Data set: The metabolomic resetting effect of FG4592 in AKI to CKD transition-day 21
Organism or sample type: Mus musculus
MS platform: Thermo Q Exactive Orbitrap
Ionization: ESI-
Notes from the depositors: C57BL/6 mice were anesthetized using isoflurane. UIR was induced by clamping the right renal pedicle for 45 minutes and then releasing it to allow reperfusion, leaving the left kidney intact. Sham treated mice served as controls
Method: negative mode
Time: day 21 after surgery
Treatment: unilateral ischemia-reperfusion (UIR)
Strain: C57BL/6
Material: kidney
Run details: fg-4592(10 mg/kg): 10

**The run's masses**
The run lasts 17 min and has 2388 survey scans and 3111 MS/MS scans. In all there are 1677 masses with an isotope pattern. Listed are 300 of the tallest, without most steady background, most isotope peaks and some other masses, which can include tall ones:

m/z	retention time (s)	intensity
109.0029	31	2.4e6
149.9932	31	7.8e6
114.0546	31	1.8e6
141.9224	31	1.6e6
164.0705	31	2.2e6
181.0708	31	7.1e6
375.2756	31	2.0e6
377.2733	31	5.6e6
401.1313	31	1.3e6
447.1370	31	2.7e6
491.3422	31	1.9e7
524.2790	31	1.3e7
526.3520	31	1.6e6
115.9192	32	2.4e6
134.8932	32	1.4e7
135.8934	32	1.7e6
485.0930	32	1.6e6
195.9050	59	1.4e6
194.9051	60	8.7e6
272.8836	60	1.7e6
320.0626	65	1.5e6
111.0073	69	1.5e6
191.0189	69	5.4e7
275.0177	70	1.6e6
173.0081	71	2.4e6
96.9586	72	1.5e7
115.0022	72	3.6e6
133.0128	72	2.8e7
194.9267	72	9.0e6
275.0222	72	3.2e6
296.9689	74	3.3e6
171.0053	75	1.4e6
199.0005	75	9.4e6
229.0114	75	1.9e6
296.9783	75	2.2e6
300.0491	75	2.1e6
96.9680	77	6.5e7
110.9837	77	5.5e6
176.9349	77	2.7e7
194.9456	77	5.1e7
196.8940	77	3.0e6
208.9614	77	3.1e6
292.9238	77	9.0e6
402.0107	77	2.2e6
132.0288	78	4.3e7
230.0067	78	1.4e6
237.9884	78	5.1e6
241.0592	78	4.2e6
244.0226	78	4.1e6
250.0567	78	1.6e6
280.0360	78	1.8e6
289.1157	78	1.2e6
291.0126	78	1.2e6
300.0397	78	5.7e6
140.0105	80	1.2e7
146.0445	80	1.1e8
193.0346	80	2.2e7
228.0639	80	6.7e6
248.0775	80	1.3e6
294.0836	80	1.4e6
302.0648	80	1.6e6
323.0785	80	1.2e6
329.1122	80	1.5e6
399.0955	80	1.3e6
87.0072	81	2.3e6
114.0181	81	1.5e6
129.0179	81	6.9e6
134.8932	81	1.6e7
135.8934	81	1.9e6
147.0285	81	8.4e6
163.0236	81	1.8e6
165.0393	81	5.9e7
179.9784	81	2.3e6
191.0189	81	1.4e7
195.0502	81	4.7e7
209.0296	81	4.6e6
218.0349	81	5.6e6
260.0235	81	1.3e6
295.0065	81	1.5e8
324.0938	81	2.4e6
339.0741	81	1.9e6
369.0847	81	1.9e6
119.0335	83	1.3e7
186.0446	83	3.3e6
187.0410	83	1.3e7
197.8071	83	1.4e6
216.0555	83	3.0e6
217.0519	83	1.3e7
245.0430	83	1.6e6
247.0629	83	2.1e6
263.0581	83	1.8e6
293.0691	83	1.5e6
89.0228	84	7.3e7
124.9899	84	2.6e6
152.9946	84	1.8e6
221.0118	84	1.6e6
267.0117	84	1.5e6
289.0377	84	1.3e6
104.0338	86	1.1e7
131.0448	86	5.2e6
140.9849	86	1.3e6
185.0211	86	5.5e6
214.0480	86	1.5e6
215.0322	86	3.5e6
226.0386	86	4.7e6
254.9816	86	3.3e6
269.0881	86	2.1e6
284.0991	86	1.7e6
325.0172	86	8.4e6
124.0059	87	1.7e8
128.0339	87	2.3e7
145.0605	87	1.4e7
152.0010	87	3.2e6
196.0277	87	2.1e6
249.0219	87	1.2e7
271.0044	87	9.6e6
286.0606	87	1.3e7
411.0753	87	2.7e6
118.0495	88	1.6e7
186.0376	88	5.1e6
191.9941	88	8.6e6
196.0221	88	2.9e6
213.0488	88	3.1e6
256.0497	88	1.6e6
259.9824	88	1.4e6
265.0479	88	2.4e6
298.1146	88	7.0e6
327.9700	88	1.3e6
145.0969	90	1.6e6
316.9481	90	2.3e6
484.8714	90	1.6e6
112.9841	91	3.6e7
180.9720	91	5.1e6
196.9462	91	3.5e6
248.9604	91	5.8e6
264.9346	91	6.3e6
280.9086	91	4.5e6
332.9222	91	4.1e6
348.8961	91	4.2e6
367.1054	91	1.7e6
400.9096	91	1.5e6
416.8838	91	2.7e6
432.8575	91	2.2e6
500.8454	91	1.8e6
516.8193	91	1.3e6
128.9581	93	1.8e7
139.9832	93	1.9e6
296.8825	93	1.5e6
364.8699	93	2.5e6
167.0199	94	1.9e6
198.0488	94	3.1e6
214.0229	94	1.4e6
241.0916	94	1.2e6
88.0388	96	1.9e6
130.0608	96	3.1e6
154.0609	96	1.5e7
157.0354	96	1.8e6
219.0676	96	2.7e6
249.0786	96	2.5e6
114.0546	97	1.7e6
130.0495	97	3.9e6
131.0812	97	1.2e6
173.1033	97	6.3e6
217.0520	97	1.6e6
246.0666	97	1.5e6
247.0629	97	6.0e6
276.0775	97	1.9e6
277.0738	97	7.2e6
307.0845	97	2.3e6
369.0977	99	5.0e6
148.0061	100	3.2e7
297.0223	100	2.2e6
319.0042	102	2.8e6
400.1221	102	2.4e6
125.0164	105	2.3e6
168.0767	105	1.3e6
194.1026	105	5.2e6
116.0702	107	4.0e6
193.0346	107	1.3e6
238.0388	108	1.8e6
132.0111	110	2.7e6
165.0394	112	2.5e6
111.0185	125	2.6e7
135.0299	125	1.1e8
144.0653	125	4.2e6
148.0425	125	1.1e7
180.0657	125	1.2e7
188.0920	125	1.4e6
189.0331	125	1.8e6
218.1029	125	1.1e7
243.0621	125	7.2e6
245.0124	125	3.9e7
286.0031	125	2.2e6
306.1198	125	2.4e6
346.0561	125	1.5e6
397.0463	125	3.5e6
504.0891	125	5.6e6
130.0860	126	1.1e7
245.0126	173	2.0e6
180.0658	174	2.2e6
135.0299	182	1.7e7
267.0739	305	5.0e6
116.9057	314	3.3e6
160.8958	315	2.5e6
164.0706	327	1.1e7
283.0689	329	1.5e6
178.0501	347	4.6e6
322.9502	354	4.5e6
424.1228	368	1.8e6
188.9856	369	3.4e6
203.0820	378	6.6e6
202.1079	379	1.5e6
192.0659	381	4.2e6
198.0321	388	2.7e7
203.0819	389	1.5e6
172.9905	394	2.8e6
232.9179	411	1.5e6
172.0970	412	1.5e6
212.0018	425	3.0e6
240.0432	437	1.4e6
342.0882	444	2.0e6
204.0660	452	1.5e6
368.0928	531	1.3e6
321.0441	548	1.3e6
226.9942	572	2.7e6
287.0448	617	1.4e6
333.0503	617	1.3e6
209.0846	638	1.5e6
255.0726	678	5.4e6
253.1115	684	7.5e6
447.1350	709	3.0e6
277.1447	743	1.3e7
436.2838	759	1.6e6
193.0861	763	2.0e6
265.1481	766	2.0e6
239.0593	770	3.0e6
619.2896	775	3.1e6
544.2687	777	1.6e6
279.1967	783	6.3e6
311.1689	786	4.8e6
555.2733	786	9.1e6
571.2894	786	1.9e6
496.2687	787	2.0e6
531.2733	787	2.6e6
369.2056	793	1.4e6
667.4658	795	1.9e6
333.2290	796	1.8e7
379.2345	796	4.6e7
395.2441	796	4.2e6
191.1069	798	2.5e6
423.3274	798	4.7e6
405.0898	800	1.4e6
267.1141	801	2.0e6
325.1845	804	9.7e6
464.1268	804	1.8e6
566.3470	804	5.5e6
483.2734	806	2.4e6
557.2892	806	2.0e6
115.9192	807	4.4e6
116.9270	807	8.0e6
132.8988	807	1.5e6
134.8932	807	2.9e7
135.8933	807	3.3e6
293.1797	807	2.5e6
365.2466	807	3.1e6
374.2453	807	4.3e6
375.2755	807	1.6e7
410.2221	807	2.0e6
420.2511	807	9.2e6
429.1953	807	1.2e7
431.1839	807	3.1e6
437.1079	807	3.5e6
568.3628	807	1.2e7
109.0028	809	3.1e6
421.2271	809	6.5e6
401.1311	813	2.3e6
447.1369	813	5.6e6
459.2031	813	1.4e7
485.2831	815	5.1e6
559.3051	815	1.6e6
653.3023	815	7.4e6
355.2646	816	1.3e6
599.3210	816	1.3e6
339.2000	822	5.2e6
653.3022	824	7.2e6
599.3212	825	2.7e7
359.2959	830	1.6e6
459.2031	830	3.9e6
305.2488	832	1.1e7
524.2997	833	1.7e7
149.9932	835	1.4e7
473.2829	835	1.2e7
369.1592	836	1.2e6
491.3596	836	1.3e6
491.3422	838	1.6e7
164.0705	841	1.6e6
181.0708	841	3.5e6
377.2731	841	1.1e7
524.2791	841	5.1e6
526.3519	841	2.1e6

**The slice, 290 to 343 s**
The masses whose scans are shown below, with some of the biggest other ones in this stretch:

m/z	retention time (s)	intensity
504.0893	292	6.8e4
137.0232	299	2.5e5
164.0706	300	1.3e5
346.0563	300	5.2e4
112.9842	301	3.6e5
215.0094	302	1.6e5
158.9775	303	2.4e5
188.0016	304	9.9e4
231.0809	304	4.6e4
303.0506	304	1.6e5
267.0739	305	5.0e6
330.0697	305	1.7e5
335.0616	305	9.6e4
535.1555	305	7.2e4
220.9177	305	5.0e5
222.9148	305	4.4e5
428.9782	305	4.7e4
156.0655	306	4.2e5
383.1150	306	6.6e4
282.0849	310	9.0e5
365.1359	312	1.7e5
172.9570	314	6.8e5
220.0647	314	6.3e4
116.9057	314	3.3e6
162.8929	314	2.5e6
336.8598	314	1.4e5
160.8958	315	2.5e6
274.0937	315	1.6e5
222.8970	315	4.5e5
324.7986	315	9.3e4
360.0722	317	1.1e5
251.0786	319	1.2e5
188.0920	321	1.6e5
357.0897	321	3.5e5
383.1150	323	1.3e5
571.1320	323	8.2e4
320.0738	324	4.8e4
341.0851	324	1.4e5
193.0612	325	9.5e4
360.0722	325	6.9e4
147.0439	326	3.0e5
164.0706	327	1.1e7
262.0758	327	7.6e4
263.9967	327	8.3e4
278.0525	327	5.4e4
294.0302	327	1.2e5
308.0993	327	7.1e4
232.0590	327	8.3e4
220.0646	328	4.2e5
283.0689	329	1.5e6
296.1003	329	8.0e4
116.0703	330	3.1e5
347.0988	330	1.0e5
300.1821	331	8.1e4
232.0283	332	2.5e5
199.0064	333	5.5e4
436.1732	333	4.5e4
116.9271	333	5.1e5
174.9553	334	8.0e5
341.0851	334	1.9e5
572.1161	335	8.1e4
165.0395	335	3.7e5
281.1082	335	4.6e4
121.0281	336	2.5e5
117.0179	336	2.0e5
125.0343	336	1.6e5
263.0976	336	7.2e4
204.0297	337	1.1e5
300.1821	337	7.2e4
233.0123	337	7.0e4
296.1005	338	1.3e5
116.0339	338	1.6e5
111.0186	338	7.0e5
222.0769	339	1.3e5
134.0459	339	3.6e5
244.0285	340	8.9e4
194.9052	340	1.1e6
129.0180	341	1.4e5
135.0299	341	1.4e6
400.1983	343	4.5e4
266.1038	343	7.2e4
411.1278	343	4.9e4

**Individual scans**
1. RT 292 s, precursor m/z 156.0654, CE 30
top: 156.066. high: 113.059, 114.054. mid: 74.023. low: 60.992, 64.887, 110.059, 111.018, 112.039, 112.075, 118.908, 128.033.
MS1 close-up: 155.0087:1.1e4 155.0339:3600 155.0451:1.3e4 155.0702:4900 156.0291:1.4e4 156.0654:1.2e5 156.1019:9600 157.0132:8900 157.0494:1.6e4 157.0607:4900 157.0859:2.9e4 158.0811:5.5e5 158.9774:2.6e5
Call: Tentative composition C7H10NO3-. A better scan would help confirm this.
Peak assignments: m/z 60.992 CHO3- loss of C6H9N; m/z 74.023 C2H4NO2- loss of C5H6O; m/z 110.059 C6H8NO- loss of CH2O2; m/z 112.039 C5H6NO2- loss of C2H4O; m/z 112.075 C6H10NO- loss of CO2; m/z 113.059 C6H9O2- loss of HNCO; m/z 114.054 C5H8NO2- loss of C2H2O; m/z 128.033 C5H6NO3- loss of C2H4; m/z 156.066 C7H10NO3- precursor

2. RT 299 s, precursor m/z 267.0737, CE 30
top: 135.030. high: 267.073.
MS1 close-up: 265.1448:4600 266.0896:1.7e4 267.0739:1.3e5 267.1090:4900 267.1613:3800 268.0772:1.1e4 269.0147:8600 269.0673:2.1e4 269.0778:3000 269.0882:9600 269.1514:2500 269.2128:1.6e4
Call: Tentative composition C10H11N4O5-.
Candidates for C10H12N4O5 [M-H]-, with the chance of each: Inosine, O=c1nc[nH]c2c1ncn2C1OC(CO)C(O)C1O, p=34%; other, p=66%
Peak assignments: m/z 135.030 C5H3N4O-; m/z 267.073 C10H11N4O5- precursor

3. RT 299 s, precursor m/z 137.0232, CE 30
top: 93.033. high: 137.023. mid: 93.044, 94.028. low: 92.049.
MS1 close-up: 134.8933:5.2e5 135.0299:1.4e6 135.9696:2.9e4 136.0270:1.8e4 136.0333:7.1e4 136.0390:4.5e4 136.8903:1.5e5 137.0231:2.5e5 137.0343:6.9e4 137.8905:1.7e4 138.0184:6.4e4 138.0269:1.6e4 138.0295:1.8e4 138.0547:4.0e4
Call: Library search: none. Tentative formulas, best first: C7H5O3- 0.93. The first would be C7H6O3 as [M-H]-. Precursor loses CO2 to 93.033.

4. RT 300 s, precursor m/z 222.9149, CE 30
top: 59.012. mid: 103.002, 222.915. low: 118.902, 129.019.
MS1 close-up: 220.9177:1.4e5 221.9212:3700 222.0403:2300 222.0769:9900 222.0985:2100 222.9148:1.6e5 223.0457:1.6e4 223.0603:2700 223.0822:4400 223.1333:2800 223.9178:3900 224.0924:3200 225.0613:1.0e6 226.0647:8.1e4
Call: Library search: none. Tentative formulas, best first: C6H5BrClO2- 0.55. The first would be C6H6BrClO2 as [M-H]-.

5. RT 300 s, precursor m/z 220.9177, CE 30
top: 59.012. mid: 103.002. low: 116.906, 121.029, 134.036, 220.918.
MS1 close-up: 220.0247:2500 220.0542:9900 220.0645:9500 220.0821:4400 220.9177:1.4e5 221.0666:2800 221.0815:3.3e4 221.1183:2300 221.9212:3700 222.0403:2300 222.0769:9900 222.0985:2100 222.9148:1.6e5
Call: Tentative composition C4H4Cl3O4-.
Candidates for C4H5Cl3O4 [M-H]-, with the chance of each: 4,4,4-trichloro-2,3-dihydroxybutanoic acid, O=C(O)C(O)C(O)C(Cl)(Cl)Cl, p=45%; other, p=55%
Peak assignments: m/z 59.012 C2H3O2-; m/z 103.002 C3H3O4-; m/z 220.918 C4H4Cl3O4- precursor

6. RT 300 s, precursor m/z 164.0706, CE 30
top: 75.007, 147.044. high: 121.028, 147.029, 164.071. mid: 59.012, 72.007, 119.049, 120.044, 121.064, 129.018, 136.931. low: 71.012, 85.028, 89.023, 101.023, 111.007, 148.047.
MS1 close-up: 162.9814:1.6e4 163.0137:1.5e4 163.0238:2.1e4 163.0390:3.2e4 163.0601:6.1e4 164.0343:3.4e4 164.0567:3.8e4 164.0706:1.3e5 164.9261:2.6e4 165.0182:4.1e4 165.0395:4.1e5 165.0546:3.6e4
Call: The ion is C9H10NO2-. Likely class: Carboxylic acids and derivatives.
Peak assignments: m/z 59.012 C2H3O2-; m/z 71.012 C3H3O2- loss of C6H7N; m/z 72.007 C2H2NO2- loss of C7H8; m/z 85.028 C4H5O2- loss of C5H5N; m/z 119.049 C8H7O- loss of CH3NO; m/z 120.044 C7H6NO- loss of C2H4O; m/z 121.028 C7H5O2- loss of C2H5N; m/z 121.064 C8H9O- loss of HNCO; m/z 147.044 C9H7O2- loss of NH3; m/z 164.071 C9H10NO2- precursor

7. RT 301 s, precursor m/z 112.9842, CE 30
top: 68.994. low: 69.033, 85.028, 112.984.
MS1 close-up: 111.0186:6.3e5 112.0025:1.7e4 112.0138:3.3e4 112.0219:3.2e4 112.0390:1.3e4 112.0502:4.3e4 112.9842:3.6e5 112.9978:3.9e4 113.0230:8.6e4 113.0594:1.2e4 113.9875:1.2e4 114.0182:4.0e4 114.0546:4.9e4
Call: [M-H]- of C2HF3O2, probably Trifluoroacetic acid, O=C(O)C(F)(F)F. Likely class: Carboxylic acids and derivatives.
Candidates for C2HF3O2 [M-H]-, with the chance of each: Trifluoroacetic acid, O=C(O)C(F)(F)F, p=82%; other, p=18%
Peak assignments: m/z 68.994 CF3- loss of CO2; m/z 112.984 C2F3O2- precursor

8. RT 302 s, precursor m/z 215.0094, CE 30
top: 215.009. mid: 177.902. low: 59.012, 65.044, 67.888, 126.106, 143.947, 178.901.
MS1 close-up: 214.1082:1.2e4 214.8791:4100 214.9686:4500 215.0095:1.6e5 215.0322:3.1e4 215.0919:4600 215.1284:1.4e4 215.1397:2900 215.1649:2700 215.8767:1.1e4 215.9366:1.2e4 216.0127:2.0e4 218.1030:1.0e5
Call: Likely inorganic or metal-containing ion.

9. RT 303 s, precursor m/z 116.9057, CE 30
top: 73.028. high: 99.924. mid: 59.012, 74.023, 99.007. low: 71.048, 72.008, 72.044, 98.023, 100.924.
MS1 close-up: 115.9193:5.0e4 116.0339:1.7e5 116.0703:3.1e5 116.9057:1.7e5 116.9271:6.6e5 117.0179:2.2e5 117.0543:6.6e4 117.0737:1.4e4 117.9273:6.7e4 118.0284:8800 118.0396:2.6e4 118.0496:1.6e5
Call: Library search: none. No confident formula. The spectrum may be mixed.

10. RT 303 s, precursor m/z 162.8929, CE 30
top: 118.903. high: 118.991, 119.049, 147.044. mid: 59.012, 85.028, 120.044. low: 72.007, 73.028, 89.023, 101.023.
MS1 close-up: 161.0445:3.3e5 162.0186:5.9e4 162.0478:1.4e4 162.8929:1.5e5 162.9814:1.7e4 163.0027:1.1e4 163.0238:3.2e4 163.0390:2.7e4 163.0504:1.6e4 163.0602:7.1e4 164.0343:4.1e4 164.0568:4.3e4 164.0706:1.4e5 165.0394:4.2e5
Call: Tentative composition C2Cl3O2-. The selected precursor is its M+2 isotope peak. The spectrum may be mixed.

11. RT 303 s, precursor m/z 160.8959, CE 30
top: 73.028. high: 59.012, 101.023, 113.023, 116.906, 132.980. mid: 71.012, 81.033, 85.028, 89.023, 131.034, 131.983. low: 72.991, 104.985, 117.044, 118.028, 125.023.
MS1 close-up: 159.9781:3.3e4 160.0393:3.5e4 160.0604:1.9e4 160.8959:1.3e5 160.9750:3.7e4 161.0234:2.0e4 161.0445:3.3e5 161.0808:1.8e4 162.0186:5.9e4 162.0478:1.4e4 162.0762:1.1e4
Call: The ion is C2Cl3O2-. Much of the strong signal is not assigned to this ion. The spectrum may be mixed.

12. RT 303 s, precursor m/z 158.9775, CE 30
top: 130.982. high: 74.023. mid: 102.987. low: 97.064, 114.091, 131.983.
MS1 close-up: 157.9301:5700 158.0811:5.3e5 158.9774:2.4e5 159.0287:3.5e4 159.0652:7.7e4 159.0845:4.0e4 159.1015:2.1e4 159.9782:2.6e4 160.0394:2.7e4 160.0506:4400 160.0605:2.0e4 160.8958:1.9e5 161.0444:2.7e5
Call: Likely magnesium adduct ion: MgC3H3O6-. A better scan would help confirm this.

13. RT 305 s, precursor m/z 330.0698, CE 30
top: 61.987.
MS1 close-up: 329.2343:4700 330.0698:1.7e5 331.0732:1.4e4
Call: Elutes with scan 2, and together they fit one molecule, C10H12N4O5, as [M-H]- there and [M+NO3]- here. From this scan alone: Likely inorganic or metal-containing ion.

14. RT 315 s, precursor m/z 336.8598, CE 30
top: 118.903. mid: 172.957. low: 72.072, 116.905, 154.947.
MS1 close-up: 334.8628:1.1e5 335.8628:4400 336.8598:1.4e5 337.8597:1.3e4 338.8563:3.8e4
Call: Likely inorganic or metal-containing ion.

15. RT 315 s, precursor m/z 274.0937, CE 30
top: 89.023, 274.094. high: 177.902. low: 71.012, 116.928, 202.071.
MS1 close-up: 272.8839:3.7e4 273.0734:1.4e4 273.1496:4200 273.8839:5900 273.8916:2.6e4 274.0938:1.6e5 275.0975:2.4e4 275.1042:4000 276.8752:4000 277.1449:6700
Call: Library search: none. No confident formula. Small ions: 89.023 C3H5O3-, 71.012 C3H3O2-.

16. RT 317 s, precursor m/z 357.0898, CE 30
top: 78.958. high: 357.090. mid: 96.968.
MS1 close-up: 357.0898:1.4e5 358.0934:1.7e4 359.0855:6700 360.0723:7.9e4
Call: [M-H]- of C11H23N2O7PS, probably Phosphopantetheine, CC(C)(COP(=O)(O)O)C(O)C(=O)NCCC(=O)NCCS.
Candidates for C11H23N2O7PS [M-H]-, with the chance of each: Phosphopantetheine, CC(C)(COP(=O)(O)O)C(O)C(=O)NCCC(=O)NCCS, p=81%; other, p=19%
Peak assignments: m/z 78.958 O3P- metaphosphate; m/z 96.968 H2O4P- dihydrogen phosphate; m/z 357.090 C11H22N2O7PS- precursor

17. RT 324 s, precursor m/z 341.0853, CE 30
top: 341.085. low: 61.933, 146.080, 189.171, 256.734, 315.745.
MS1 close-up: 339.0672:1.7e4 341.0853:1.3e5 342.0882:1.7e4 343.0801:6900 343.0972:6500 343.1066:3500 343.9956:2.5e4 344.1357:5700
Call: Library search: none. Tentative formulas, best first: C9H18N4O8P- 0.27. Small ions: 146.080 C6H12NO3-.

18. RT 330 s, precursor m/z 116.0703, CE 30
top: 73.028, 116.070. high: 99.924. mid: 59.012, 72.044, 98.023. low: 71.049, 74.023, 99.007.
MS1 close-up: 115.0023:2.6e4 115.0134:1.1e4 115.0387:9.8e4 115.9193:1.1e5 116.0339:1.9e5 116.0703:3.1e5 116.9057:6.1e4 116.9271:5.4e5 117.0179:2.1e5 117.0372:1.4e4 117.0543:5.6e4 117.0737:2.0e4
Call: Ion C5H10NO2-, likely [M-H]- of C5H11NO2; structure open.
Peak assignments: m/z 59.012 C2H3O2- loss of C3H7N; m/z 71.049 C4H7O- loss of CH3NO; m/z 72.044 C3H6NO- loss of C2H4O; m/z 73.028 C3H5O2- loss of C2H5N; m/z 74.023 C2H4NO2- loss of C3H6; m/z 116.070 C5H10NO2- precursor

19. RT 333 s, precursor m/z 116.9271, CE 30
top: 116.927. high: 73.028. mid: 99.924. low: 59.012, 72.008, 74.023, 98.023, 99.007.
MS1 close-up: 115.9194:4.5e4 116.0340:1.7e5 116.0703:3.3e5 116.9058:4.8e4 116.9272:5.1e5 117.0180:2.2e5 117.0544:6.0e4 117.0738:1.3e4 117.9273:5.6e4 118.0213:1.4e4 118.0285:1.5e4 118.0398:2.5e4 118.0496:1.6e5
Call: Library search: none. No confident formula.

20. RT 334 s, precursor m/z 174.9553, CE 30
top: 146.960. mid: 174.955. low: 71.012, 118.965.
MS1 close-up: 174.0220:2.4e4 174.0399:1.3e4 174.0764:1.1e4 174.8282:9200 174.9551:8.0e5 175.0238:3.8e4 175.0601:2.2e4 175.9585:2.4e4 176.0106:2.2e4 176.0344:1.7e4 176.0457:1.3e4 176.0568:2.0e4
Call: Likely inorganic or metal-containing ion.

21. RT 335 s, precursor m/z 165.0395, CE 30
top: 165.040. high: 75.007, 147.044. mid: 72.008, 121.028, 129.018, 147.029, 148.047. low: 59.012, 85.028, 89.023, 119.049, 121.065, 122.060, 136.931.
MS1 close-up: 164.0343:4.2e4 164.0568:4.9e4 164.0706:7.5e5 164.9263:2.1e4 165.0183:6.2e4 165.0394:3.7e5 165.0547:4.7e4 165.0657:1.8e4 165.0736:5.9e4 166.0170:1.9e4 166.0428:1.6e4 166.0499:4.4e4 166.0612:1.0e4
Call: The ion is C5H9O6-.

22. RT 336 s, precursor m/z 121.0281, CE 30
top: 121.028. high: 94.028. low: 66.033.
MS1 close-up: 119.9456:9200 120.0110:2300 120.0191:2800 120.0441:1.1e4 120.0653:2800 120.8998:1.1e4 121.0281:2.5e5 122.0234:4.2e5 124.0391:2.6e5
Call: Tentative composition C7H5O2-. A better scan would help confirm this.

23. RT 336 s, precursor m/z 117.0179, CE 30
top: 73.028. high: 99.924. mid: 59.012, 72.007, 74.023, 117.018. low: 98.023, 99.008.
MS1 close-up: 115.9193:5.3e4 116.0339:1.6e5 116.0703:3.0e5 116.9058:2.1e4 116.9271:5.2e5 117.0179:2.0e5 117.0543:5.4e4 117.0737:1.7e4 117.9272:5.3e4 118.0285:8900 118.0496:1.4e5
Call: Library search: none. No confident formula. Precursor loses CO2 to 73.028. Small ions: 99.008 C4H3O3-, 73.028 C3H5O2-, 72.007 C2H2NO2-, 59.012 C2H3O2-. The spectrum may be mixed.

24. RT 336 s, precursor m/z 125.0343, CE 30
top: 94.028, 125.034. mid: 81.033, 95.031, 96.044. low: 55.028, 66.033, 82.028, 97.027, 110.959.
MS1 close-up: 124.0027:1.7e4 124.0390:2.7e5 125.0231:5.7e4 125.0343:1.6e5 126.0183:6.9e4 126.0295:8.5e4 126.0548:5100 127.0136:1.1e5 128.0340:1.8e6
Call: Ion C5H5N2O2-, likely [M-H]- of C5H6N2O2; structure open.

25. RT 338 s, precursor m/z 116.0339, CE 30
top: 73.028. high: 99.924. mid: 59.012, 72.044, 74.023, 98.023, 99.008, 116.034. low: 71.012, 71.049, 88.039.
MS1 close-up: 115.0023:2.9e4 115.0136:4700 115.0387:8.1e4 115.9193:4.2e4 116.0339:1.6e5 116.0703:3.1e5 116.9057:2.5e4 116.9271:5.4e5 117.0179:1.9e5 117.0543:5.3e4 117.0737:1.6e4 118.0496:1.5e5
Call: Ion C4H6NO3-, likely [M-H]- of C4H7NO3; structure open. A better scan would help confirm this. The spectrum may be mixed.
Candidates for C4H7NO3 [M-H]-, with the chance of each: Succinamic acid, NC(=O)CCC(=O)O, p=40%; 3-amino-2-methyl-3-oxopropanoic acid, CC(C(N)=O)C(=O)O, p=4%; other, p=56%
Peak assignments: m/z 59.012 C2H3O2- loss of C2H3NO; m/z 71.012 C3H3O2- loss of CH3NO; m/z 72.044 C3H6NO- loss of CO2; m/z 73.028 C3H5O2- loss of HNCO; m/z 74.023 C2H4NO2- loss of C2H2O; m/z 88.039 C3H6NO2- loss of CO; m/z 98.023 C4H4NO2- loss of H2O; m/z 99.008 C4H3O3- loss of NH3; m/z 116.034 C4H6NO3- precursor

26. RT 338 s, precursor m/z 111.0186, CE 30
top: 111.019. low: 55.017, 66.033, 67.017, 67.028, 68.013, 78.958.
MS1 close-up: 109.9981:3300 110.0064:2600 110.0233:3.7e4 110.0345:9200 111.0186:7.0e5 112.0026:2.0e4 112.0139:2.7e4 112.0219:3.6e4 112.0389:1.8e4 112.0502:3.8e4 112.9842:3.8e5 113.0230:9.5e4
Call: Ion C4H3N2O2-, likely [M-H]- of C4H4N2O2; structure open.

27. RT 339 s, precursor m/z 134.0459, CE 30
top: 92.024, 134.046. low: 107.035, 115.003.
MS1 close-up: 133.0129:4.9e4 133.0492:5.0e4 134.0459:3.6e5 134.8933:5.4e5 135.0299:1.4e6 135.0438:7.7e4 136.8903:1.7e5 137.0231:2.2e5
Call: Tentative composition C4H8NO4-. This ion alone may not settle the call.

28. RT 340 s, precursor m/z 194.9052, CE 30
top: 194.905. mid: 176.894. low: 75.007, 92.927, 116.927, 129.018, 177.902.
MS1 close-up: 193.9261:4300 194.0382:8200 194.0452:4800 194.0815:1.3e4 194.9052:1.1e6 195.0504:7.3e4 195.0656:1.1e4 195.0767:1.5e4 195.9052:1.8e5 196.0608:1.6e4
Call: Likely inorganic or metal-containing ion.

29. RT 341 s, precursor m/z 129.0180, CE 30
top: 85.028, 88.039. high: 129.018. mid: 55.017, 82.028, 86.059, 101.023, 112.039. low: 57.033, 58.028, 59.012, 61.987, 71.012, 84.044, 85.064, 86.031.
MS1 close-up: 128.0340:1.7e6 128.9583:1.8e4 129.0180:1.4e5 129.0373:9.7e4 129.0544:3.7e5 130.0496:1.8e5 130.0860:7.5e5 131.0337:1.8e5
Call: The ion is C5H5O4-. A better scan would help confirm this. The spectrum may be mixed.

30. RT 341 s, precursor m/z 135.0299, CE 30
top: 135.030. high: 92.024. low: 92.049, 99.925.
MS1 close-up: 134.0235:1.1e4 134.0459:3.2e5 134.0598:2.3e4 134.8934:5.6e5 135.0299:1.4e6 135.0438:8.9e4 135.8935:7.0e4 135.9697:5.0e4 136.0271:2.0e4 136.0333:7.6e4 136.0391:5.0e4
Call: The ion is C5H3N4O-. Likely class: Imidazopyrimidines. A better scan would help confirm this.
Peak assignments: m/z 92.024 C4H2N3- loss of HNCO; m/z 135.030 C5H3N4O- precursor

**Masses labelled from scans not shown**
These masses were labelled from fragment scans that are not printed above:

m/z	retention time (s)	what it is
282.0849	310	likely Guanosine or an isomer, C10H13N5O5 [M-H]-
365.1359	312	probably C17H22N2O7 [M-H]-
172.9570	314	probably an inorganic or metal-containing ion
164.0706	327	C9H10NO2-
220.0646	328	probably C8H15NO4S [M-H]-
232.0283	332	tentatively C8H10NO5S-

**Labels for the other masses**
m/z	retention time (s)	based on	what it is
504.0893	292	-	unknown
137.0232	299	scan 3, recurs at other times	unknown (perhaps background, or a peak's tail)
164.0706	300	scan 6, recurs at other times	C9H10NO2- (perhaps background, or a peak's tail)
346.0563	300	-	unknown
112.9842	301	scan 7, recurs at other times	likely Trifluoroacetic acid, C2HF3O2 [M-H]-, usually a lab contaminant (perhaps background, or a peak's tail)
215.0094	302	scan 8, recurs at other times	probably an inorganic or metal-containing ion (perhaps background, or a peak's tail)
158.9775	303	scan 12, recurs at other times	probably a magnesium adduct ion (perhaps background, or a peak's tail)
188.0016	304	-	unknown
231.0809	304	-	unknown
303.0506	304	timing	probably [M+Cl]- of the molecule that gives 267.0739 (tentatively C10H12N4O5)
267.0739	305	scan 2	tentatively C10H11N4O5-, which with 303.0506, 330.0697, 335.0616 and 535.1555 fits [M-H]- of C10H12N4O5
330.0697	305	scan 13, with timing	probably [M+NO3]- of the molecule that gives 267.0739 (tentatively C10H12N4O5)
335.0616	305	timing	probably [M-H+HCOONa]- of the molecule that gives 267.0739 (tentatively C10H12N4O5)
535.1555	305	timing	probably [2M-H]- of the molecule that gives 267.0739 (tentatively C10H12N4O5)
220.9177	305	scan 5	tentatively C4H4Cl3O4-
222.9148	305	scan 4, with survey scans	probably an isotope peak of 220.9177
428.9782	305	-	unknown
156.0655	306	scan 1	tentatively C7H10NO3-
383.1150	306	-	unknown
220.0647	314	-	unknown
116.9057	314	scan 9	unknown
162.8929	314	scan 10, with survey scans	probably an isotope peak of 160.8958
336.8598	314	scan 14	probably an inorganic or metal-containing ion
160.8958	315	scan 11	probably C2Cl3O2- (the spectrum may be mixed)
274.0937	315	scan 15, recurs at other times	unknown (perhaps background, or a peak's tail)
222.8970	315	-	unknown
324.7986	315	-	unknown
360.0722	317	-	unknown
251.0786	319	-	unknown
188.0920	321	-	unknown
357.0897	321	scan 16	likely Phosphopantetheine, C11H23N2O7PS [M-H]-
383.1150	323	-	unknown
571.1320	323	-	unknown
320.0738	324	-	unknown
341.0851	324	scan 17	unknown
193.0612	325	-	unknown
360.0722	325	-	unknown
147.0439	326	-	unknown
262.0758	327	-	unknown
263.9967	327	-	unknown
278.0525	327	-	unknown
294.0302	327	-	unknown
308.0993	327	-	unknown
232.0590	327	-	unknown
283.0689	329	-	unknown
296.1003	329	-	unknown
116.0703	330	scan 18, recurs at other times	probably C5H11NO2 [M-H]- (perhaps background, or a peak's tail)
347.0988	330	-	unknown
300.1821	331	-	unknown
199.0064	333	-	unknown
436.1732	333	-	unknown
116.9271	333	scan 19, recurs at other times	unknown (perhaps background, or a peak's tail)
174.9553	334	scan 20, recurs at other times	probably an inorganic or metal-containing ion (perhaps background, or a peak's tail)
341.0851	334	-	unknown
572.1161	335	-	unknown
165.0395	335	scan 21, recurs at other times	probably C5H9O6- (perhaps background, or a peak's tail)
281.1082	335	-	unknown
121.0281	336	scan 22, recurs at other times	tentatively C7H5O2- (perhaps background, or a peak's tail)
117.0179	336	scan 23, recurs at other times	unknown (perhaps background, or a peak's tail)
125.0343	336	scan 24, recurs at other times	probably C5H6N2O2 [M-H]- (perhaps background, or a peak's tail)
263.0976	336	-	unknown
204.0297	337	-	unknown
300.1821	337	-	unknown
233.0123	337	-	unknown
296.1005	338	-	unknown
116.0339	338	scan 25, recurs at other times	probably C4H7NO3 [M-H]- (the spectrum may be mixed) (perhaps background, or a peak's tail)
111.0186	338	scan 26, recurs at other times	probably C4H4N2O2 [M-H]- (perhaps background, or a peak's tail)
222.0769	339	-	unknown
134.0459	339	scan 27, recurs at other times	tentatively C4H8NO4- (perhaps background, or a peak's tail)
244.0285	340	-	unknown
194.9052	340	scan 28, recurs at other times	probably an inorganic or metal-containing ion (perhaps background, or a peak's tail)
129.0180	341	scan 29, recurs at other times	probably C5H5O4- (the spectrum may be mixed) (perhaps background, or a peak's tail)
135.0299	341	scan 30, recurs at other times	probably C5H3N4O- (perhaps background, or a peak's tail)
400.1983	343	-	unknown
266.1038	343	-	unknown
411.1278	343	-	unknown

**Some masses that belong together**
- At 305 s, 5 masses probably come from one molecule, C10H12N4O5: 267.0739 [M-H]-, 303.0506 [M+Cl]-, 330.0697 [M+NO3]-, 335.0616 [M-H+HCOONa]- and 535.1555 [2M-H]-.